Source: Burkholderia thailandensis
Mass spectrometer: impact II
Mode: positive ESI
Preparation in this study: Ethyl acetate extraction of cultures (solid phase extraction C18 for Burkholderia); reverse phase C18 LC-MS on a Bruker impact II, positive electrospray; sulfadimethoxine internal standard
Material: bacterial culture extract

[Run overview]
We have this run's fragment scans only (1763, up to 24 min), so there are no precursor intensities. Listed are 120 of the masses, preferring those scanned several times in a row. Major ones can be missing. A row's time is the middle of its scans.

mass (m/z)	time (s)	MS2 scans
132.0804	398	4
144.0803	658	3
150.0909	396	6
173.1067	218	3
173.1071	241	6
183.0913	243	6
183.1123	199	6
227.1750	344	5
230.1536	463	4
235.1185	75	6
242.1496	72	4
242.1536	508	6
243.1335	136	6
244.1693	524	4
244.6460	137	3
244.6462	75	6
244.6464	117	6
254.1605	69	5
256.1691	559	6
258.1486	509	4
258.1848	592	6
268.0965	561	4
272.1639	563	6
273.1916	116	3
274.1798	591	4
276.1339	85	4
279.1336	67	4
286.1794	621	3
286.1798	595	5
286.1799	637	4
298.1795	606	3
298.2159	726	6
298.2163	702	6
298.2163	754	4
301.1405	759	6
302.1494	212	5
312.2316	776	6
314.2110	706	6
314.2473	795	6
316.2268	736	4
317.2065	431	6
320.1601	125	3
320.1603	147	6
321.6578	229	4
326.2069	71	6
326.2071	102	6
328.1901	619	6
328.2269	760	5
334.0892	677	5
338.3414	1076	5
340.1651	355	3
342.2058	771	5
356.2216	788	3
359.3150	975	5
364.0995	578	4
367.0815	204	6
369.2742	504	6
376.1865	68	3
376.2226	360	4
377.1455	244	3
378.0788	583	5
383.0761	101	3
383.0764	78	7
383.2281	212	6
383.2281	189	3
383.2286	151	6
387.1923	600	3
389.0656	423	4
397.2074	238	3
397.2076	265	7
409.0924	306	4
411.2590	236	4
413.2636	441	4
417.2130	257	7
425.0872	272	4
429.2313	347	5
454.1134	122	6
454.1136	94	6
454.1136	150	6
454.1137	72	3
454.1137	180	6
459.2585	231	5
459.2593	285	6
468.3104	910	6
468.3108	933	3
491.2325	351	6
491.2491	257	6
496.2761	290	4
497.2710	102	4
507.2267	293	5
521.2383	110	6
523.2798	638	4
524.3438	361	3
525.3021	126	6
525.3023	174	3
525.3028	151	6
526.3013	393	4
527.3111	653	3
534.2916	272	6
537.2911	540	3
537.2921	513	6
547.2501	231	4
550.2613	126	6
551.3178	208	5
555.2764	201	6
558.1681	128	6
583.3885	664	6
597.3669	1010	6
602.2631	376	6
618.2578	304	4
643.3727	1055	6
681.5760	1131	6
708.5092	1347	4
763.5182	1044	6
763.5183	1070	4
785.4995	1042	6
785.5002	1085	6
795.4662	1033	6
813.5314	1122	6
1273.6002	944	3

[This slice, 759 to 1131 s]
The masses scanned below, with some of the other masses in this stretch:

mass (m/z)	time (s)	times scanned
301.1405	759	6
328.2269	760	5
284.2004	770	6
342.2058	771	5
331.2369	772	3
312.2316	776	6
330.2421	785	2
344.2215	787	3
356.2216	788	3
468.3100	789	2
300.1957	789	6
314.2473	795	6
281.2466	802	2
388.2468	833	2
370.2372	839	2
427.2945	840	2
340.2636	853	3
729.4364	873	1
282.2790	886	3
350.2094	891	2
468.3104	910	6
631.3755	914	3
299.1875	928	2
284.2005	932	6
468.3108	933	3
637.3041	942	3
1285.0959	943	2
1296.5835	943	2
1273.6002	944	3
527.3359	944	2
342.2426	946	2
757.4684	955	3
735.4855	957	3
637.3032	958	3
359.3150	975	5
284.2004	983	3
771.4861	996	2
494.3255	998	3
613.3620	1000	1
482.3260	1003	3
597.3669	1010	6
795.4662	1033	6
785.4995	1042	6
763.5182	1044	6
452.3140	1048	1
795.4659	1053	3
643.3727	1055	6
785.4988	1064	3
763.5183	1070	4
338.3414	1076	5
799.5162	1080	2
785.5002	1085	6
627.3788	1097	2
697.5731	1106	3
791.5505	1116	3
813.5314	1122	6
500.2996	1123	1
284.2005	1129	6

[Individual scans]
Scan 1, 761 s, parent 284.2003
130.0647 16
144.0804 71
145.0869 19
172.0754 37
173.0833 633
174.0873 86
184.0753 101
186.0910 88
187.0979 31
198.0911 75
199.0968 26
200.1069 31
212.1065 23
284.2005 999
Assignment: Tentatively 3-methyl-2-[(E)-non-2-enyl]-1H-quinolin-4-one, CCCCCCC=CCc1[nH]c2ccccc2c(=O)c1C (C19H25NO, [M+H]+). Estimated probability 0.62. Class: Quinolines and derivatives.
Ranked candidates for C19H25NO [M+H]+: 3-methyl-2-[(E)-non-2-enyl]-1H-quinolin-4-one, CCCCCCC=CCc1[nH]c2ccccc2c(=O)c1C (62%); 2-methyl-3-[(Z)-non-2-enyl]-1H-quinolin-4-one, CCCCCCC=CCc1c(C)[nH]c2ccccc2c1=O (6%); none of these (32%)

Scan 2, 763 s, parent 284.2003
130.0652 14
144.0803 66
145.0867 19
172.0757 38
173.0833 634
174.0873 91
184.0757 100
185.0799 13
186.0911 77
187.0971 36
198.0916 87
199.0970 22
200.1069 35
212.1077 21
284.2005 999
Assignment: Tentatively 3-methyl-2-[(E)-non-2-enyl]-1H-quinolin-4-one, CCCCCCC=CCc1[nH]c2ccccc2c(=O)c1C (C19H25NO, [M+H]+). Estimated probability 0.62. Class: Quinolines and derivatives.
Ranked candidates for C19H25NO [M+H]+: 3-methyl-2-[(E)-non-2-enyl]-1H-quinolin-4-one, CCCCCCC=CCc1[nH]c2ccccc2c(=O)c1C (62%); 2-methyl-3-[(Z)-non-2-enyl]-1H-quinolin-4-one, CCCCCCC=CCc1c(C)[nH]c2ccccc2c1=O (6%); none of these (32%)

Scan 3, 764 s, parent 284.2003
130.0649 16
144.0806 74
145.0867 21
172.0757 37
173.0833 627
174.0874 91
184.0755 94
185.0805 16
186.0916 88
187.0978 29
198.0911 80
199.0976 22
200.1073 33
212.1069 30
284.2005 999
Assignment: Fragment formulas: 198.0911 C13H12NO+, 186.0916 C12H12NO+, 184.0755 C12H10NO+, 144.0806 C10H10N+. Tentatively 3-methyl-2-[(E)-non-2-enyl]-1H-quinolin-4-one, CCCCCCC=CCc1[nH]c2ccccc2c(=O)c1C (C19H25NO, [M+H]+). Estimated probability 0.62. Class: Quinolines and derivatives.
Ranked candidates for C19H25NO [M+H]+: 3-methyl-2-[(E)-non-2-enyl]-1H-quinolin-4-one, CCCCCCC=CCc1[nH]c2ccccc2c(=O)c1C (62%); 2-methyl-3-[(Z)-non-2-enyl]-1H-quinolin-4-one, CCCCCCC=CCc1c(C)[nH]c2ccccc2c1=O (6%); none of these (32%)

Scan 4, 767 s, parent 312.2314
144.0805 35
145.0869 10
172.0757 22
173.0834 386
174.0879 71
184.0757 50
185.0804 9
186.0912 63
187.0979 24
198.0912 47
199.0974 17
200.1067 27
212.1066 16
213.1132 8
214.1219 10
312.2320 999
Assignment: Tentatively CCCCCCCCC=CCc1[nH]c2ccccc2c(=O)c1C or a related isomer (C21H29NO, [M+H]+). Estimated probability 0.56. Class: Quinolines and derivatives.

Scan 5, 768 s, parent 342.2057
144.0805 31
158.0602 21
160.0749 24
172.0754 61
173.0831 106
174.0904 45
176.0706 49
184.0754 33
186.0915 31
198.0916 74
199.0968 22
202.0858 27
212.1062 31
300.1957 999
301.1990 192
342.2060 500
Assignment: Fragments: 300.1957 C19H26NO2+, 198.0916 C13H12NO+. Ion formula C21H28NO3+; adduct and structure open. Estimated probability 0.94. Class: Quinolines and derivatives.

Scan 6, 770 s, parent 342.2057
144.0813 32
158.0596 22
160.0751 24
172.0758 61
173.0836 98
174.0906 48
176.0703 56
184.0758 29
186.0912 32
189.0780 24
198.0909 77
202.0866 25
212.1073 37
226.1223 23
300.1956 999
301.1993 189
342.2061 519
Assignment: Fragments: 300.1956 C19H26NO2+, 198.0909 C13H12NO+, 176.0703 C10H10NO2+, 174.0906 C11H12NO+, 172.0758 C11H10NO+. Ion formula C21H28NO3+; adduct and structure open. Estimated probability 0.94. Class: Quinolines and derivatives.

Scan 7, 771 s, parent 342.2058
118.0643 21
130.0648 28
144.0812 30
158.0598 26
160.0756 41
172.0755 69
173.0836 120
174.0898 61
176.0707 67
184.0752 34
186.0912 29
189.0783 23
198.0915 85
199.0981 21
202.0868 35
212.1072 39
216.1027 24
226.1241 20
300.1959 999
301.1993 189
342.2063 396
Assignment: Fragment formulas: 300.1959 C19H26NO2+, 198.0915 C13H12NO+, 176.0707 C10H10NO2+, 172.0755 C11H10NO+. Ion formula C21H28NO3+; adduct and structure open. Estimated probability 0.94. Class: Quinolines and derivatives.

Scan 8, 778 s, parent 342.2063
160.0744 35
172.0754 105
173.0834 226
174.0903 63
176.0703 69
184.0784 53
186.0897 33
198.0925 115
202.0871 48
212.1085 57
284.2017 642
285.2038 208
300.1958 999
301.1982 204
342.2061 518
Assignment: Assigned product ions: 300.1958 C19H26NO2+, 284.2017 C19H26NO+, 172.0754 C11H10NO+. Ion formula C21H28NO3+; adduct and structure open. Estimated probability 0.94. Class: Quinolines and derivatives.

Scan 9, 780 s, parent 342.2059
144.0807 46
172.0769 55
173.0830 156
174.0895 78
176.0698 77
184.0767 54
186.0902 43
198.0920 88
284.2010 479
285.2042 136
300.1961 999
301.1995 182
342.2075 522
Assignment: Assigned product ions: 300.1961 C19H26NO2+, 284.2010 C19H26NO+. Ion formula C21H28NO3+; adduct and structure open. Estimated probability 0.94. Class: Quinolines and derivatives.

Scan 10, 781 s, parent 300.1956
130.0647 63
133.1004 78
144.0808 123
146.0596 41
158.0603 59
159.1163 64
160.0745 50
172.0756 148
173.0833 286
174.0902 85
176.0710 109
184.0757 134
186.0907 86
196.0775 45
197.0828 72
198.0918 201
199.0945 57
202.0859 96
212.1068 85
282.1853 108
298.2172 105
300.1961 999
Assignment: Assigned ions: 198.0918 C13H12NO+, 184.0757 C12H10NO+, 172.0756 C11H10NO+. [M+H]+ of C19H25NO2; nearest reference CCCCCCC=CCc1c(C)c(O)c2ccccc2[n+]1[O-], or a close isomer.

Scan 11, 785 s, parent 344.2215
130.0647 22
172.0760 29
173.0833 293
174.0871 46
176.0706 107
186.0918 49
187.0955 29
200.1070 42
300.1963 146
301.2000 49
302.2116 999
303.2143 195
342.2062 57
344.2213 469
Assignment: Fragment formulas: 302.2116 C19H28NO2+, 300.1963 C19H26NO2+. C21H30NO3+; most likely C21H29NO3 as [M+H]+. No structure assigned. Estimated probability 0.96. Class: Quinolines and derivatives.
Ranked candidates for C21H29NO3 [M+H]+: CCCCCCCCCc1c(C)c(=O)c2ccccc2n1OC(C)=O (33%); (2-nonyl-4-oxoquinolin-1-yl)methyl acetate, CCCCCCCCCc1cc(=O)c2ccccc2n1COC(C)=O (7%); CC(=O)OCCCCCCCCCc1cc(=O)c2ccccc2n1C (in silico) (3%); none of these (57%)

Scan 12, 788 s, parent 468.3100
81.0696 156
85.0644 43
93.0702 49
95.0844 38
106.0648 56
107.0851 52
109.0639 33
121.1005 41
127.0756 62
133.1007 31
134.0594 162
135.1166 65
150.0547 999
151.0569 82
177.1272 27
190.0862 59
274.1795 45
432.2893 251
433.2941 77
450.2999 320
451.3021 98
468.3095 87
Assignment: Ion formula C29H42NO4+; adduct and structure open. Estimated probability 0.99. Class: Prenol lipids.

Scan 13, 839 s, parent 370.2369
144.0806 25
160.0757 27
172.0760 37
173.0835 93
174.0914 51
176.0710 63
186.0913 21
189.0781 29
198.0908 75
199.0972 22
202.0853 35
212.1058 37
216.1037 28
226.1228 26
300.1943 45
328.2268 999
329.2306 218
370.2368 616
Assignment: Tentative composition C23H32NO3+. Estimated probability 0.78.

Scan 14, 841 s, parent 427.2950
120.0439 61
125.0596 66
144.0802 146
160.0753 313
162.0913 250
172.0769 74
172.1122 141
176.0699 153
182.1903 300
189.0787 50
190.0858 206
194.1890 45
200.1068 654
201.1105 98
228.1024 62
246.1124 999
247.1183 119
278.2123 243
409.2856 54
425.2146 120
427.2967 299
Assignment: Level 4: C26H38N2O3 | [M+H]+.

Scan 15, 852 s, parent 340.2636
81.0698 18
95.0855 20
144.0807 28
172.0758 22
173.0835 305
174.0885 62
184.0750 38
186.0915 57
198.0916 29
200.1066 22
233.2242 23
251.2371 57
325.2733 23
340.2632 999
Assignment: C23H34NO+; most likely C23H33NO as [M+H]+. No structure assigned. Estimated probability 0.93. Class: Quinolines and derivatives.

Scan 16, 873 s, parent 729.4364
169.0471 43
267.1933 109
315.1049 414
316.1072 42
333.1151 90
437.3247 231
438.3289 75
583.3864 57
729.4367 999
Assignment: Assigned ions: 333.1151 C12H22NaO9+, 315.1049 C12H20NaO8+, 267.1933 C14H28NaO3+, 169.0471 C6H10NaO4+. C36H66NaO13+; most likely C36H66O13 as [M+Na]+. No structure assigned. Estimated probability 0.98. Class: Fatty Acyls.
Ranked candidates for C36H66O13 [M+Na]+: CCCCCCCCCCCC(CC(=O)OC(CCCCCCC)CC(=O)O)OC1OC(C)C(O)C(O)C1OC1OC(C)C(O)C(O)C1O (in silico) (19%); none of these (81%)

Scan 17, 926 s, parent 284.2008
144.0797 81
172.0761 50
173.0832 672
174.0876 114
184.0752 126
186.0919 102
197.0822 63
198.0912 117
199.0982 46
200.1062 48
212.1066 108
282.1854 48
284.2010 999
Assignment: Tentatively 3-methyl-2-[(E)-non-2-enyl]-1H-quinolin-4-one, CCCCCCC=CCc1[nH]c2ccccc2c(=O)c1C (C19H25NO, [M+H]+). Estimated probability 0.61. Class: Quinolines and derivatives.
Ranked candidates for C19H25NO [M+H]+: 3-methyl-2-[(E)-non-2-enyl]-1H-quinolin-4-one, CCCCCCC=CCc1[nH]c2ccccc2c(=O)c1C (61%); 2-methyl-3-[(Z)-non-2-enyl]-1H-quinolin-4-one, CCCCCCC=CCc1c(C)[nH]c2ccccc2c1=O (6%); none of these (33%)

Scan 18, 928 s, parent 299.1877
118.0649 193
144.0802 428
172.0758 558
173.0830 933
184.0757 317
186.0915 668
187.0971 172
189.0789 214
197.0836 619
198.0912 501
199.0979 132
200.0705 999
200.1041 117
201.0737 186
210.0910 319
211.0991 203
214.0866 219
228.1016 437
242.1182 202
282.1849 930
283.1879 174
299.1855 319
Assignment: Likely calcium adduct ion: CaC13H29N3O2+. Estimated probability 0.56.

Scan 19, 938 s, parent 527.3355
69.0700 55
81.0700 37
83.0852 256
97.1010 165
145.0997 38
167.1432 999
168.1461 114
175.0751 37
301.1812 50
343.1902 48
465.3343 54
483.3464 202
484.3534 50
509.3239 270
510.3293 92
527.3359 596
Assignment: Ion formula C32H47O6+; adduct and structure open. Estimated probability 0.94.

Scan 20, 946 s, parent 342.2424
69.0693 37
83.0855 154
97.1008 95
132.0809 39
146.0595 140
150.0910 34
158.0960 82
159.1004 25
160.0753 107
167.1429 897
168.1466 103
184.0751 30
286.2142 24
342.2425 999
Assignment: C22H32NO2+; most likely C22H31NO2 as [M+H]+. No structure assigned. Estimated probability 0.72.

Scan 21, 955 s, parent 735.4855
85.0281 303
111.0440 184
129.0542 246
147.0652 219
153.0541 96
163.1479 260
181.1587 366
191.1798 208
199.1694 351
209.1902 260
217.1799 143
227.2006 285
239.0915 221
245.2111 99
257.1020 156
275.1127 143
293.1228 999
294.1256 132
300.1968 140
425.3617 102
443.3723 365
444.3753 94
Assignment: C38H71O13+; most likely C38H70O13 as [M+H]+. No structure assigned. Estimated probability 1.00. Class: Fatty Acyls.
Ranked candidates for C38H70O13 [M+H]+: CCCCCCCCCCCC(CC(=O)OC(CCCCCCCCC)CC(=O)O)OC1OC(C)C(O)C(O)C1OC1OC(C)C(O)C(O)C1O (in silico) (12%); CCCCCCCCCCCC(CC(=O)O)OC(=O)CC(CCCCCCCCC)OC1OC(C)C(O)C(O)C1OC1OC(C)C(O)C(O)C1O (in silico) (6%); none of these (82%)

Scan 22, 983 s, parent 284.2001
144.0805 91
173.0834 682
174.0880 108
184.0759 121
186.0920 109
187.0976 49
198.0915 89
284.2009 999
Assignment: Tentatively 3-methyl-2-[(E)-non-2-enyl]-1H-quinolin-4-one, CCCCCCC=CCc1[nH]c2ccccc2c(=O)c1C (C19H25NO, [M+H]+). Estimated probability 0.62. Class: Quinolines and derivatives.
Ranked candidates for C19H25NO [M+H]+: 3-methyl-2-[(E)-non-2-enyl]-1H-quinolin-4-one, CCCCCCC=CCc1[nH]c2ccccc2c(=O)c1C (62%); 2-methyl-3-[(Z)-non-2-enyl]-1H-quinolin-4-one, CCCCCCC=CCc1c(C)[nH]c2ccccc2c1=O (6%); none of these (32%)

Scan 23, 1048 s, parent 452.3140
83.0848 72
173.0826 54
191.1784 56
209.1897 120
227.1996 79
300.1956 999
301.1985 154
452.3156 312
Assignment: C29H42NO3+; most likely C29H41NO3 as [M+H]+. No structure assigned. Estimated probability 0.72. Class: Pyridines and derivatives.
Ranked candidates for C29H41NO3 [M+H]+: CCCCCCCC=CC(=O)Oc1ccc(-c2ccc(CCCCCOCCC)cc2)nc1 (11%); CCCCCCC=CCC(=O)Oc1ccc(-c2ccc(CCCCCOCCC)cc2)nc1 (3%); none of these (86%)

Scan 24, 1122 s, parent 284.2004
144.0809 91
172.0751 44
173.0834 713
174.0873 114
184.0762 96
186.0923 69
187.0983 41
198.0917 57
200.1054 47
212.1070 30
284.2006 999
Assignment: Assigned product ions: 198.0917 C13H12NO+, 184.0762 C12H10NO+, 144.0809 C10H10N+. Tentatively 3-methyl-2-[(E)-non-2-enyl]-1H-quinolin-4-one, CCCCCCC=CCc1[nH]c2ccccc2c(=O)c1C (C19H25NO, [M+H]+). Estimated probability 0.62. Class: Quinolines and derivatives.
Ranked candidates for C19H25NO [M+H]+: 3-methyl-2-[(E)-non-2-enyl]-1H-quinolin-4-one, CCCCCCC=CCc1[nH]c2ccccc2c(=O)c1C (62%); 2-methyl-3-[(Z)-non-2-enyl]-1H-quinolin-4-one, CCCCCCC=CCc1c(C)[nH]c2ccccc2c1=O (6%); none of these (32%)

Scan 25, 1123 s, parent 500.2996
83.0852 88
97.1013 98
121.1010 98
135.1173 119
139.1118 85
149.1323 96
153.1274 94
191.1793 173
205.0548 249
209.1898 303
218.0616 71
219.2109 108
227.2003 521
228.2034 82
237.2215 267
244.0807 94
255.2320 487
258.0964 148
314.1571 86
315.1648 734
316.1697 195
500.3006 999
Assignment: Low-mass fragments fit 153.1274 C10H17O+, 149.1323 C11H17+, 135.1173 C10H15+, 121.1010 C9H13+, 97.1013 C7H13+.

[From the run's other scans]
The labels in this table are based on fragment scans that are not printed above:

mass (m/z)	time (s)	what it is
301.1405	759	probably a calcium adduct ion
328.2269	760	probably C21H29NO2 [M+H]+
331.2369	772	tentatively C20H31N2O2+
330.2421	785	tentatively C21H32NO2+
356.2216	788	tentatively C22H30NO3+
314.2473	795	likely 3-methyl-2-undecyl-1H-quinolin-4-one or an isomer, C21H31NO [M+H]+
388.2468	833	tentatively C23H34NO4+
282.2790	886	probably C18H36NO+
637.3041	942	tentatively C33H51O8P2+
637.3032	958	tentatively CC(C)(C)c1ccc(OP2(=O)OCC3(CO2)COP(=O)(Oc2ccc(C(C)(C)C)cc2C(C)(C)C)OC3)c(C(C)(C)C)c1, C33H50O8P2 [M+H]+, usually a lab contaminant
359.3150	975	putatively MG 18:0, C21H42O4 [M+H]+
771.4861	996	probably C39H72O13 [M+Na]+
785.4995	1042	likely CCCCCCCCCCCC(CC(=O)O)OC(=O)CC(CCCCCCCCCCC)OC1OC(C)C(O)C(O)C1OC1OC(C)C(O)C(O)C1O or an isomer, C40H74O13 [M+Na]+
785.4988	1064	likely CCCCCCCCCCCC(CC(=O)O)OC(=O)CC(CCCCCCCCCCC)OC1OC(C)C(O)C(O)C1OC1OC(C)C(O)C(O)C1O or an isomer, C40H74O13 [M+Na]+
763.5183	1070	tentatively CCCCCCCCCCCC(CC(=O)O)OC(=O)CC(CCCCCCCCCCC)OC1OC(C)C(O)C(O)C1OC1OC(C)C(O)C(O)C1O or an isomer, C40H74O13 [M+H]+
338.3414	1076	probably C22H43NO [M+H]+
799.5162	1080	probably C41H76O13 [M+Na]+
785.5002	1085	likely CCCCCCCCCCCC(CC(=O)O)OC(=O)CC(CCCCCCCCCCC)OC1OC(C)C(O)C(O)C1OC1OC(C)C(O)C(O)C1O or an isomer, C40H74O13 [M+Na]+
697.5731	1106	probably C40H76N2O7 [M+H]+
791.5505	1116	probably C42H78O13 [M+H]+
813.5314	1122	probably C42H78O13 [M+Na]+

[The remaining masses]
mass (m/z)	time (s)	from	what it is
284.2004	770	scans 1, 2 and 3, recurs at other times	tentatively 3-methyl-2-[(E)-non-2-enyl]-1H-quinolin-4-one, C19H25NO [M+H]+ (perhaps background, or a peak's tail)
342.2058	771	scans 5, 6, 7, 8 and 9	C21H28NO3+
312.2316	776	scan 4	tentatively CCCCCCCCC=CCc1[nH]c2ccccc2c(=O)c1C or an isomer, C21H29NO [M+H]+
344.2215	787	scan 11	probably C21H29NO3 [M+H]+
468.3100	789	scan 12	C29H42NO4+
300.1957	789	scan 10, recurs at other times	tentatively CCCCCCC=CCc1c(C)c(O)c2ccccc2[n+]1[O-] or an isomer, C19H25NO2 [M+H]+ (perhaps background, or a peak's tail)
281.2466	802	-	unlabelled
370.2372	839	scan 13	tentatively C23H32NO3+
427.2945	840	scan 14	probably C26H38N2O3 [M+H]+
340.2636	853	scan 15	probably C23H33NO [M+H]+
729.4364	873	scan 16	probably C36H66O13 [M+Na]+
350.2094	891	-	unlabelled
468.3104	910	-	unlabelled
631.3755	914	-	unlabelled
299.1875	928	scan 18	probably a calcium adduct ion
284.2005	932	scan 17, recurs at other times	tentatively 3-methyl-2-[(E)-non-2-enyl]-1H-quinolin-4-one, C19H25NO [M+H]+ (perhaps background, or a peak's tail)
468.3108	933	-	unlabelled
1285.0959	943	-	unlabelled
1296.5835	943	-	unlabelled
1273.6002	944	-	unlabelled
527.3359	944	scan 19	C32H47O6+
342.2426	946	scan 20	probably C22H31NO2 [M+H]+
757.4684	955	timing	probably [M+Na]+ of the molecule that gives 735.4855 (C38H70O13)
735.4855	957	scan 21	probably C38H70O13 [M+H]+
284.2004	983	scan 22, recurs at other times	tentatively 3-methyl-2-[(E)-non-2-enyl]-1H-quinolin-4-one, C19H25NO [M+H]+ (perhaps background, or a peak's tail)
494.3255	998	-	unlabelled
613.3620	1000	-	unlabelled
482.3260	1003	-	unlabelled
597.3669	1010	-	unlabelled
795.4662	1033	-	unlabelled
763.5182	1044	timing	probably [M+H]+ of the molecule that gives 785.4995 (C40H74O13)
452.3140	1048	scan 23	probably C29H41NO3 [M+H]+
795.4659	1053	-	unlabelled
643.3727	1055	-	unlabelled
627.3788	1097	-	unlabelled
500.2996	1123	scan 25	unlabelled
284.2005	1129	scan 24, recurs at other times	tentatively 3-methyl-2-[(E)-non-2-enyl]-1H-quinolin-4-one, C19H25NO [M+H]+ (perhaps background, or a peak's tail)

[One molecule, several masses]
- At 957 s, 2 masses probably come from one molecule, C38H70O13: 735.4855 [M+H]+ and 757.4684 [M+Na]+.
- At 1042 s, 2 masses probably come from one molecule, likely CCCCCCCCCCCC(CC(=O)O)OC(=O)CC(CCCCCCCCCCC)OC1OC(C)C(O)C(O)C1OC1OC(C)C(O)C(O)C1O or an isomer (C40H74O13): 785.4995 [M+Na]+ and 763.5182 [M+H]+.